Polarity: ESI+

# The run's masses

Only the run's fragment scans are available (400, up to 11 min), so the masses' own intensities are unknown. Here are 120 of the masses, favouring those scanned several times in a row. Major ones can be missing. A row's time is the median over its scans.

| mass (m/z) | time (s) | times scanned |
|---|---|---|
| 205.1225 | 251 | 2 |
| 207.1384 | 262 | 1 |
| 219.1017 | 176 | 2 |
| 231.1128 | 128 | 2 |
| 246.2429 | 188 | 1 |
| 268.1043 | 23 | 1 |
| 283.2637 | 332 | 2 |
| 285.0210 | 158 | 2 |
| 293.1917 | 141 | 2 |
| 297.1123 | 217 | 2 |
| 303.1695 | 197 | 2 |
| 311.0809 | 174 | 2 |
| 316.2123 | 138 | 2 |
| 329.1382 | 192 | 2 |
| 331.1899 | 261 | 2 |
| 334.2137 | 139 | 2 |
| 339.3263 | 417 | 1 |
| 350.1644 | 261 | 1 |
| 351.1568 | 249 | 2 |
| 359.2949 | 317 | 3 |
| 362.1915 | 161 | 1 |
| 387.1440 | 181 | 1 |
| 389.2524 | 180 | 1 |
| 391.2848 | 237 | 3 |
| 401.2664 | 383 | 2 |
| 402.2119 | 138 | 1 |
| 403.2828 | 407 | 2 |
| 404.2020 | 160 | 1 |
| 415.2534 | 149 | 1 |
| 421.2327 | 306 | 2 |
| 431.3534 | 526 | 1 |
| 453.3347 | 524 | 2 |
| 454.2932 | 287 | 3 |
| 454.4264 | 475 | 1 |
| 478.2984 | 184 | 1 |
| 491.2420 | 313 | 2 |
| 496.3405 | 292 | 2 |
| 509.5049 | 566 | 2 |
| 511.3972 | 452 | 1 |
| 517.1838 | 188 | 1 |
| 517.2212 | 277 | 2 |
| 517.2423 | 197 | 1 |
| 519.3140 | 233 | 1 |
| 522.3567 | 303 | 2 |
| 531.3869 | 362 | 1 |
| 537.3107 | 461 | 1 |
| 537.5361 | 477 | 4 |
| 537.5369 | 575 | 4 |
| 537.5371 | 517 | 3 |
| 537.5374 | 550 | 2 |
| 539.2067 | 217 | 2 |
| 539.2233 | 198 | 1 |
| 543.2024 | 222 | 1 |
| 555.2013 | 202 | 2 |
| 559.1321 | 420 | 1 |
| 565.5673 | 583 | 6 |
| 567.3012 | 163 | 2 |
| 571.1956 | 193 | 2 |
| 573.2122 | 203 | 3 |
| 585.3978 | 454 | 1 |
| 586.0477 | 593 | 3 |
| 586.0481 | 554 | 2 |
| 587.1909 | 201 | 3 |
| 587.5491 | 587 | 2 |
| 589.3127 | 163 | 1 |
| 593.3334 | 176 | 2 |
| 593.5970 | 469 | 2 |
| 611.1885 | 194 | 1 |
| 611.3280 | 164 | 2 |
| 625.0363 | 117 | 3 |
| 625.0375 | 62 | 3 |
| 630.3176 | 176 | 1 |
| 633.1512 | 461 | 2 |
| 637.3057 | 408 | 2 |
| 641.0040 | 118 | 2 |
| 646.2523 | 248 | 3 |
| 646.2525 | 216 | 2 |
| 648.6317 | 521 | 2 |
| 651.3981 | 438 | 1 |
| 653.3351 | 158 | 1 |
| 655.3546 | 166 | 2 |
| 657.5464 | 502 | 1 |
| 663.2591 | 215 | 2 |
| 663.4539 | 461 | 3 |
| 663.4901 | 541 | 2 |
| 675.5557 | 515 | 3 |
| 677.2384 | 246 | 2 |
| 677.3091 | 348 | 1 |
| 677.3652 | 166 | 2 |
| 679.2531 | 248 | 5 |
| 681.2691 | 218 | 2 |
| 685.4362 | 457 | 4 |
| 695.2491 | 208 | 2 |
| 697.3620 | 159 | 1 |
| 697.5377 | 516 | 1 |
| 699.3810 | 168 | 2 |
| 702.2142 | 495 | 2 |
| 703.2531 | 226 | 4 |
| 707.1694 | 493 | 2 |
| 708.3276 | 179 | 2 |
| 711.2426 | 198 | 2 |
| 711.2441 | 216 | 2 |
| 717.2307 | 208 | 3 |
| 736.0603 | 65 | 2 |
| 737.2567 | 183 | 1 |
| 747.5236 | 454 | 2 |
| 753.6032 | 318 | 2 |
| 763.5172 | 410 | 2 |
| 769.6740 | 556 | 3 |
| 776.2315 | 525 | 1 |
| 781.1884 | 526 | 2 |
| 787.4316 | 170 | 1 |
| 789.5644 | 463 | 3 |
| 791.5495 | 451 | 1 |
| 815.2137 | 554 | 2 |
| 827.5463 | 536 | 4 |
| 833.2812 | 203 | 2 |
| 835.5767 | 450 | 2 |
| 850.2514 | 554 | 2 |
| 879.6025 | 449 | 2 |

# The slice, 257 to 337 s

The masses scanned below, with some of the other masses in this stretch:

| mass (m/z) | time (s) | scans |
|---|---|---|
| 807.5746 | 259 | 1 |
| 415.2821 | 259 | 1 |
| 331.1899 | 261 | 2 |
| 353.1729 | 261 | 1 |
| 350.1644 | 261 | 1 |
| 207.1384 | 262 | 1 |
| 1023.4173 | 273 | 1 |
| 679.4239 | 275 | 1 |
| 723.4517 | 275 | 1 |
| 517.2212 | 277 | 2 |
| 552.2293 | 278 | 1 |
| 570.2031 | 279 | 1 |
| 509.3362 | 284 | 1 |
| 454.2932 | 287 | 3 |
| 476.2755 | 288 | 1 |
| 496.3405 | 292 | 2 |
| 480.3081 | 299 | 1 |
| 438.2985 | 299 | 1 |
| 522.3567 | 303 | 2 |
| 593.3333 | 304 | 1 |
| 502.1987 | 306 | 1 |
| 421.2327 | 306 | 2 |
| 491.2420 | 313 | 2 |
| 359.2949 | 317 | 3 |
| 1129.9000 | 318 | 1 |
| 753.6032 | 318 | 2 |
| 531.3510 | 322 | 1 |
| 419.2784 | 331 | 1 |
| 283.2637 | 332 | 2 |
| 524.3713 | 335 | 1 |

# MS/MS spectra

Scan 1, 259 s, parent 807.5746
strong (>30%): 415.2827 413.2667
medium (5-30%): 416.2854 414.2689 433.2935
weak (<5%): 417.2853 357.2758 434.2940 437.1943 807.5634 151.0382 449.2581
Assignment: Composition C48H80NaO8+; not identified further. Class: Steroids and steroid derivatives.
Annotated peaks: m/z 433.2935 C24H42NaO5+; m/z 415.2827 C24H40NaO4+; m/z 413.2667 C24H38NaO4+

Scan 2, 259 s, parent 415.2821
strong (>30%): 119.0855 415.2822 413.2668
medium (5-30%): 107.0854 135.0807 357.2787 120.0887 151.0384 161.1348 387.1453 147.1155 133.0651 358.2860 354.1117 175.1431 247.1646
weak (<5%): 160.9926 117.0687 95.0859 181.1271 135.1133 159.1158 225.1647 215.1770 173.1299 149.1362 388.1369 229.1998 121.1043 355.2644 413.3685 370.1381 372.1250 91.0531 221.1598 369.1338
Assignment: C24H40O4, [M+Na]+: Deoxycholic acid or an isomer (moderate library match). CC(CCC(=O)O)C1CCC2C3CCC4CC(O)CCC4(C)C3CC(O)C12C. Compound class: Lipids and lipid-like molecules / Steroids and steroid derivatives.
Annotated peaks: m/z 415.2822 C24H40NaO4+ precursor; m/z 357.2787 C24H37O2+; m/z 135.0807 C9H11O+; m/z 133.0651 C9H9O+; m/z 119.0855 C9H11+; m/z 107.0854 C8H11+

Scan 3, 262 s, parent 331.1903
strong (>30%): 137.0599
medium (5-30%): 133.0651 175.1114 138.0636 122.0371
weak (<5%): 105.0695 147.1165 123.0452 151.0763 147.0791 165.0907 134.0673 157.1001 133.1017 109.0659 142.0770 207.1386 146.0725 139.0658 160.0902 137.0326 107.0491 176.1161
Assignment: Likely dihydroguaiaretic acid, COc1cc(CC(C)C(C)Cc2ccc(O)c(OC)c2)ccc1O (C20H26O4, [M+H]+). Class: Dibenzylbutane lignans.
Annotated peaks: m/z 175.1114 C12H15O+; m/z 137.0599 C8H9O2+; m/z 133.0651 C9H9O+
Possible structures for C20H26O4 [M+H]+ (probability): 73% dihydroguaiaretic acid, COc1cc(CC(C)C(C)Cc2ccc(O)c(OC)c2)ccc1O; 27% something else

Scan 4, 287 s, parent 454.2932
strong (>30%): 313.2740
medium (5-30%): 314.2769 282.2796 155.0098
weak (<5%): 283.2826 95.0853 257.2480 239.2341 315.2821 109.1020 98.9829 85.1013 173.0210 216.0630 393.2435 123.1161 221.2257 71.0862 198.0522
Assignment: Level 3: LPE 16:0 | C21H44NO7P | [M+H]+.
Annotated peaks: m/z 313.2740 C19H37O3+; m/z 282.2796 C18H36NO+; m/z 155.0098 C3H8O5P+

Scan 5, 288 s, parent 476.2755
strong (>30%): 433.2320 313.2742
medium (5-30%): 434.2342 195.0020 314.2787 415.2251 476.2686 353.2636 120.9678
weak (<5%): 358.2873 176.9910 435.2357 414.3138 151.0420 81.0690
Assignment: Appears at about the same time as scan 4, and together they fit one molecule, C21H44NO7P, as [M+H]+ there and [M+Na]+ here. [M+Na]+ of LPE 16:0, C21H44NO7P; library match, given at the level the spectrum supports. (lysophosphatidylethanolamine).
Annotated peaks: m/z 433.2320 C19H39NaO7P+; m/z 313.2742 C19H37O3+; m/z 120.9678 C2H2O4P+

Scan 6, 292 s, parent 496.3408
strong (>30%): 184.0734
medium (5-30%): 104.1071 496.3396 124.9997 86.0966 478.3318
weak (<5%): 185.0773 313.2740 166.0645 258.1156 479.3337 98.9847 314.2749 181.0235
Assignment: Fragments are those of a lysophosphatidylcholine. Mass fits LPC 16:0, C24H50NO7P, as [M+H]+. Branching and the place of the chain on the backbone are not determined.
Annotated peaks: m/z 496.3396 C24H51NO7P+ precursor; m/z 313.2740 C19H37O3+; m/z 184.0734 C5H15NO4P+; m/z 124.9997 C2H6O4P+; m/z 104.1071 C5H14NO+; m/z 86.0966 C5H12N+

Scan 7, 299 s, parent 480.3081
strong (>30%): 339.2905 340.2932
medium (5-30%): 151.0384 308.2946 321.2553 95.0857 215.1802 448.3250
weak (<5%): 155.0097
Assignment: Fragments are those of a lysophosphatidylethanolamine. Mass fits LPE 18:1, C23H46NO7P, as [M+H]+.
Annotated peaks: m/z 339.2905 C21H39O3+; m/z 321.2553 C17H38O3P+; m/z 308.2946 C20H38NO+; m/z 215.1802 C16H23+; m/z 155.0097 C3H8O5P+; m/z 151.0384 C8H7O3+; m/z 95.0857 C7H11+

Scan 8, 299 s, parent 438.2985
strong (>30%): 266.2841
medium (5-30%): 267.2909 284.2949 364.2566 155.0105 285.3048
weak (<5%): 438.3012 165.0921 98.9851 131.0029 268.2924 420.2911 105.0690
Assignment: Likely formula C21H44NO6P ([M+H]+, ion C21H45NO6P+). Class: Glycerophospholipids.
Annotated peaks: m/z 438.3012 C21H45NO6P+ precursor; m/z 284.2949 C18H38NO+; m/z 266.2841 C18H36N+; m/z 165.0921 C10H13O2+; m/z 155.0105 C3H8O5P+; m/z 98.9851 H4O4P+

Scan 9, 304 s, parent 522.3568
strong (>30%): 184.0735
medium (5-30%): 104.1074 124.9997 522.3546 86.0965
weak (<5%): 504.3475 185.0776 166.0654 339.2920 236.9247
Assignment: lysophosphatidylcholine; LPC 18:1; C26H52NO7P; [M+H]+.
Annotated peaks: m/z 522.3546 C26H53NO7P+ precursor; m/z 184.0735 C5H15NO4P+; m/z 124.9997 C2H6O4P+; m/z 104.1074 C5H14NO+; m/z 86.0965 C5H12N+

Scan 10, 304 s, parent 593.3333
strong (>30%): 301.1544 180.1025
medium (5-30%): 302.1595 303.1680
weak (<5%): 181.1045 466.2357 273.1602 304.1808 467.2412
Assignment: Composition C33H45N4O6+; not identified further. Class: Tetrapyrroles and derivatives.
Annotated peaks: m/z 301.1544 C17H21N2O3+; m/z 180.1025 C10H14NO2+

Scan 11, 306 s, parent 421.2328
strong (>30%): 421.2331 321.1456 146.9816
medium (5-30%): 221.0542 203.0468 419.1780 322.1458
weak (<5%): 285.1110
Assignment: Likely formula C18H39O7P ([M+Na]+, ion C18H39NaO7P+).

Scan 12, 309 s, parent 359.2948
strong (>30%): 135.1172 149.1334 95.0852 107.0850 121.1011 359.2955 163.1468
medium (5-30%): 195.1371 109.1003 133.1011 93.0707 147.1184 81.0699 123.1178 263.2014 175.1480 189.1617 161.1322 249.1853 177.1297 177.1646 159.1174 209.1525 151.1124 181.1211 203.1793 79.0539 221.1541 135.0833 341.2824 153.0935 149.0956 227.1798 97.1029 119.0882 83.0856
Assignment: Tentatively Lithocholic acid, CC(CCC(=O)O)C1CCC2C3CCC4CC(O)CCC4(C)C3CCC12C (C24H40O3, [M+H-H2O]+). Class: Steroids and steroid derivatives.
Annotated peaks: m/z 359.2955 C24H39O2+ precursor; m/z 263.2014 C17H27O2+; m/z 249.1853 C16H25O2+; m/z 227.1798 C17H23+; m/z 221.1541 C14H21O2+; m/z 203.1793 C15H23+; m/z 177.1646 C13H21+; m/z 175.1480 C13H19+; m/z 161.1322 C12H17+; m/z 159.1174 C12H15+; m/z 151.1124 C10H15O+; m/z 149.1334 C11H17+; m/z 149.0956 C10H13O+; m/z 135.1172 C10H15+; m/z 133.1011 C10H13+; m/z 123.1178 C9H15+; m/z 121.1011 C9H13+; m/z 107.0850 C8H11+; m/z 95.0852 C7H11+; m/z 93.0707 C7H9+; m/z 83.0856 C6H11+; m/z 81.0699 C6H9+; m/z 79.0539 C6H7+
Possible structures for C24H40O3 [M+H-H2O]+ (probability): 60% Lithocholic acid, CC(CCC(=O)O)C1CCC2C3CCC4CC(O)CCC4(C)C3CCC12C; 4% CC(CCC(=O)O)C1CCC2C3CCC4CCCC(O)C4(C)C3CCC12C; 3% 7alpha-Hydroxy-5beta-cholan-24-oic Acid, CC(CCC(=O)O)C1CCC2C3C(O)CC4CCCCC4(C)C3CCC12C; 33% something else

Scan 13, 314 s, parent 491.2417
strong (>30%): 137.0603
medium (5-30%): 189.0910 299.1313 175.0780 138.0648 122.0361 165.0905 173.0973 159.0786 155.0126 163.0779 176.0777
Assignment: Best ion formula, uncertain: C30H35O6+.
Annotated peaks: m/z 189.0910 C12H13O2+; m/z 165.0905 C10H13O2+; m/z 137.0603 C8H9O2+

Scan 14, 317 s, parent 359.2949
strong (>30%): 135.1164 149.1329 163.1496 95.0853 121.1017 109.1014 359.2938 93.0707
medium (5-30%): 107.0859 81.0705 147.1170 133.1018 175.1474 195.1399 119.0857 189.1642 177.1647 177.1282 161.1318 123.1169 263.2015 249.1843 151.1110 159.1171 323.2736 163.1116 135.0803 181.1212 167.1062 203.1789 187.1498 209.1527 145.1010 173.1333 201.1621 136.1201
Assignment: Composition C24H39O2+; not identified further. Class: Steroids and steroid derivatives. May be an in-source fragment.
Annotated peaks: m/z 359.2938 C24H39O2+ precursor; m/z 323.2736 C24H35+; m/z 263.2015 C17H27O2+; m/z 249.1843 C16H25O2+; m/z 203.1789 C15H23+; m/z 189.1642 C14H21+; m/z 177.1647 C13H21+; m/z 177.1282 C12H17O+; m/z 175.1474 C13H19+; m/z 173.1333 C13H17+; m/z 167.1062 C10H15O2+; m/z 163.1116 C11H15O+; m/z 161.1318 C12H17+; m/z 159.1171 C12H15+; m/z 151.1110 C10H15O+; m/z 149.1329 C11H17+; m/z 147.1170 C11H15+; m/z 145.1010 C11H13+; m/z 135.1164 C10H15+; m/z 135.0803 C9H11O+; m/z 133.1018 C10H13+; m/z 123.1169 C9H15+; m/z 121.1017 C9H13+; m/z 119.0857 C9H11+; m/z 109.1014 C8H13+; m/z 107.0859 C8H11+; m/z 95.0853 C7H11+; m/z 93.0707 C7H9+; m/z 81.0705 C6H9+

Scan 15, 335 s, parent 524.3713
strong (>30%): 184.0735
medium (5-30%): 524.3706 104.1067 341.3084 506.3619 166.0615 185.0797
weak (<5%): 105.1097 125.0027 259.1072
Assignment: Lipid: LPC 18:0 (C26H54NO7P, [M+H]+).
Annotated peaks: m/z 524.3706 C26H55NO7P+ precursor; m/z 506.3619 C26H53NO6P+; m/z 184.0735 C5H15NO4P+; m/z 104.1067 C5H14NO+

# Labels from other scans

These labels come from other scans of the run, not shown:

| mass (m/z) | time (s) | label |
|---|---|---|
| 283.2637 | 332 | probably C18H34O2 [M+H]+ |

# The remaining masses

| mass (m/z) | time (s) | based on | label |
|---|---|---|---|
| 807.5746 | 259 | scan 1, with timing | probably [2M+Na]+ of the molecule that gives 415.2821 (tentatively Deoxycholic acid or an isomer) |
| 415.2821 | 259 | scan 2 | tentatively Deoxycholic acid or an isomer, C24H40O4 [M+Na]+ |
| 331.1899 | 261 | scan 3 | likely dihydroguaiaretic acid, C20H26O4 [M+H]+ |
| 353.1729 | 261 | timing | probably [M+Na]+ of the molecule that gives 331.1899 (likely dihydroguaiaretic acid) |
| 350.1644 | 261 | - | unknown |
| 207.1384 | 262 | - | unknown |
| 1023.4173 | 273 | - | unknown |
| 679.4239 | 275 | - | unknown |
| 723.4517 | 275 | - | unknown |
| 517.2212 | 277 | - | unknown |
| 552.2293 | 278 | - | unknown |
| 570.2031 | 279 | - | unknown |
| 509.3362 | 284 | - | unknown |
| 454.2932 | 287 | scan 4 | LPE 16:0, C21H44NO7P [M+H]+ |
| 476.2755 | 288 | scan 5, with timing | probably [M+Na]+ of the molecule that gives 454.2932 (LPE 16:0) |
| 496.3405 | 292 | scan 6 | LPC 16:0, C24H50NO7P [M+H]+ |
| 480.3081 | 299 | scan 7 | LPE 18:1, C23H46NO7P [M+H]+ |
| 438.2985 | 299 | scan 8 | probably C21H44NO6P [M+H]+ |
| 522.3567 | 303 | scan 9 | LPC 18:1, C26H52NO7P [M+H]+ |
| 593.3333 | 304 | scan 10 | C33H45N4O6+ |
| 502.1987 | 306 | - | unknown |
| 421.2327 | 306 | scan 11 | probably C18H39O7P [M+Na]+ |
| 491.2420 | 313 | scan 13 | tentatively C30H35O6+ |
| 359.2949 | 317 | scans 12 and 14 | tentatively Lithocholic acid, C24H40O3 [M+H-H2O]+ |
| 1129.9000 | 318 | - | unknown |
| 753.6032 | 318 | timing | probably [2M+H]+ of the molecule that gives 359.2949 (tentatively Lithocholic acid) |
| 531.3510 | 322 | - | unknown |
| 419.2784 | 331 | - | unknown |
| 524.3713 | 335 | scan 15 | LPC 18:0, C26H54NO7P [M+H]+ |

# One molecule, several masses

- At 259 s, 2 masses probably come from one molecule, tentatively Deoxycholic acid or an isomer (C24H40O4): 415.2821 [M+Na]+ and 807.5746 [2M+Na]+.
- At 261 s, 2 masses probably come from one molecule, likely dihydroguaiaretic acid (C20H26O4): 331.1899 [M+H]+ and 353.1729 [M+Na]+.
- At 287 s, 2 masses probably come from one molecule, LPE 16:0 (C21H44NO7P): 454.2932 [M+H]+ and 476.2755 [M+Na]+.
- At 317 s, 2 masses probably come from one molecule, tentatively Lithocholic acid (C24H40O3): 359.2949 [M+H-H2O]+ and 753.6032 [2M+H]+.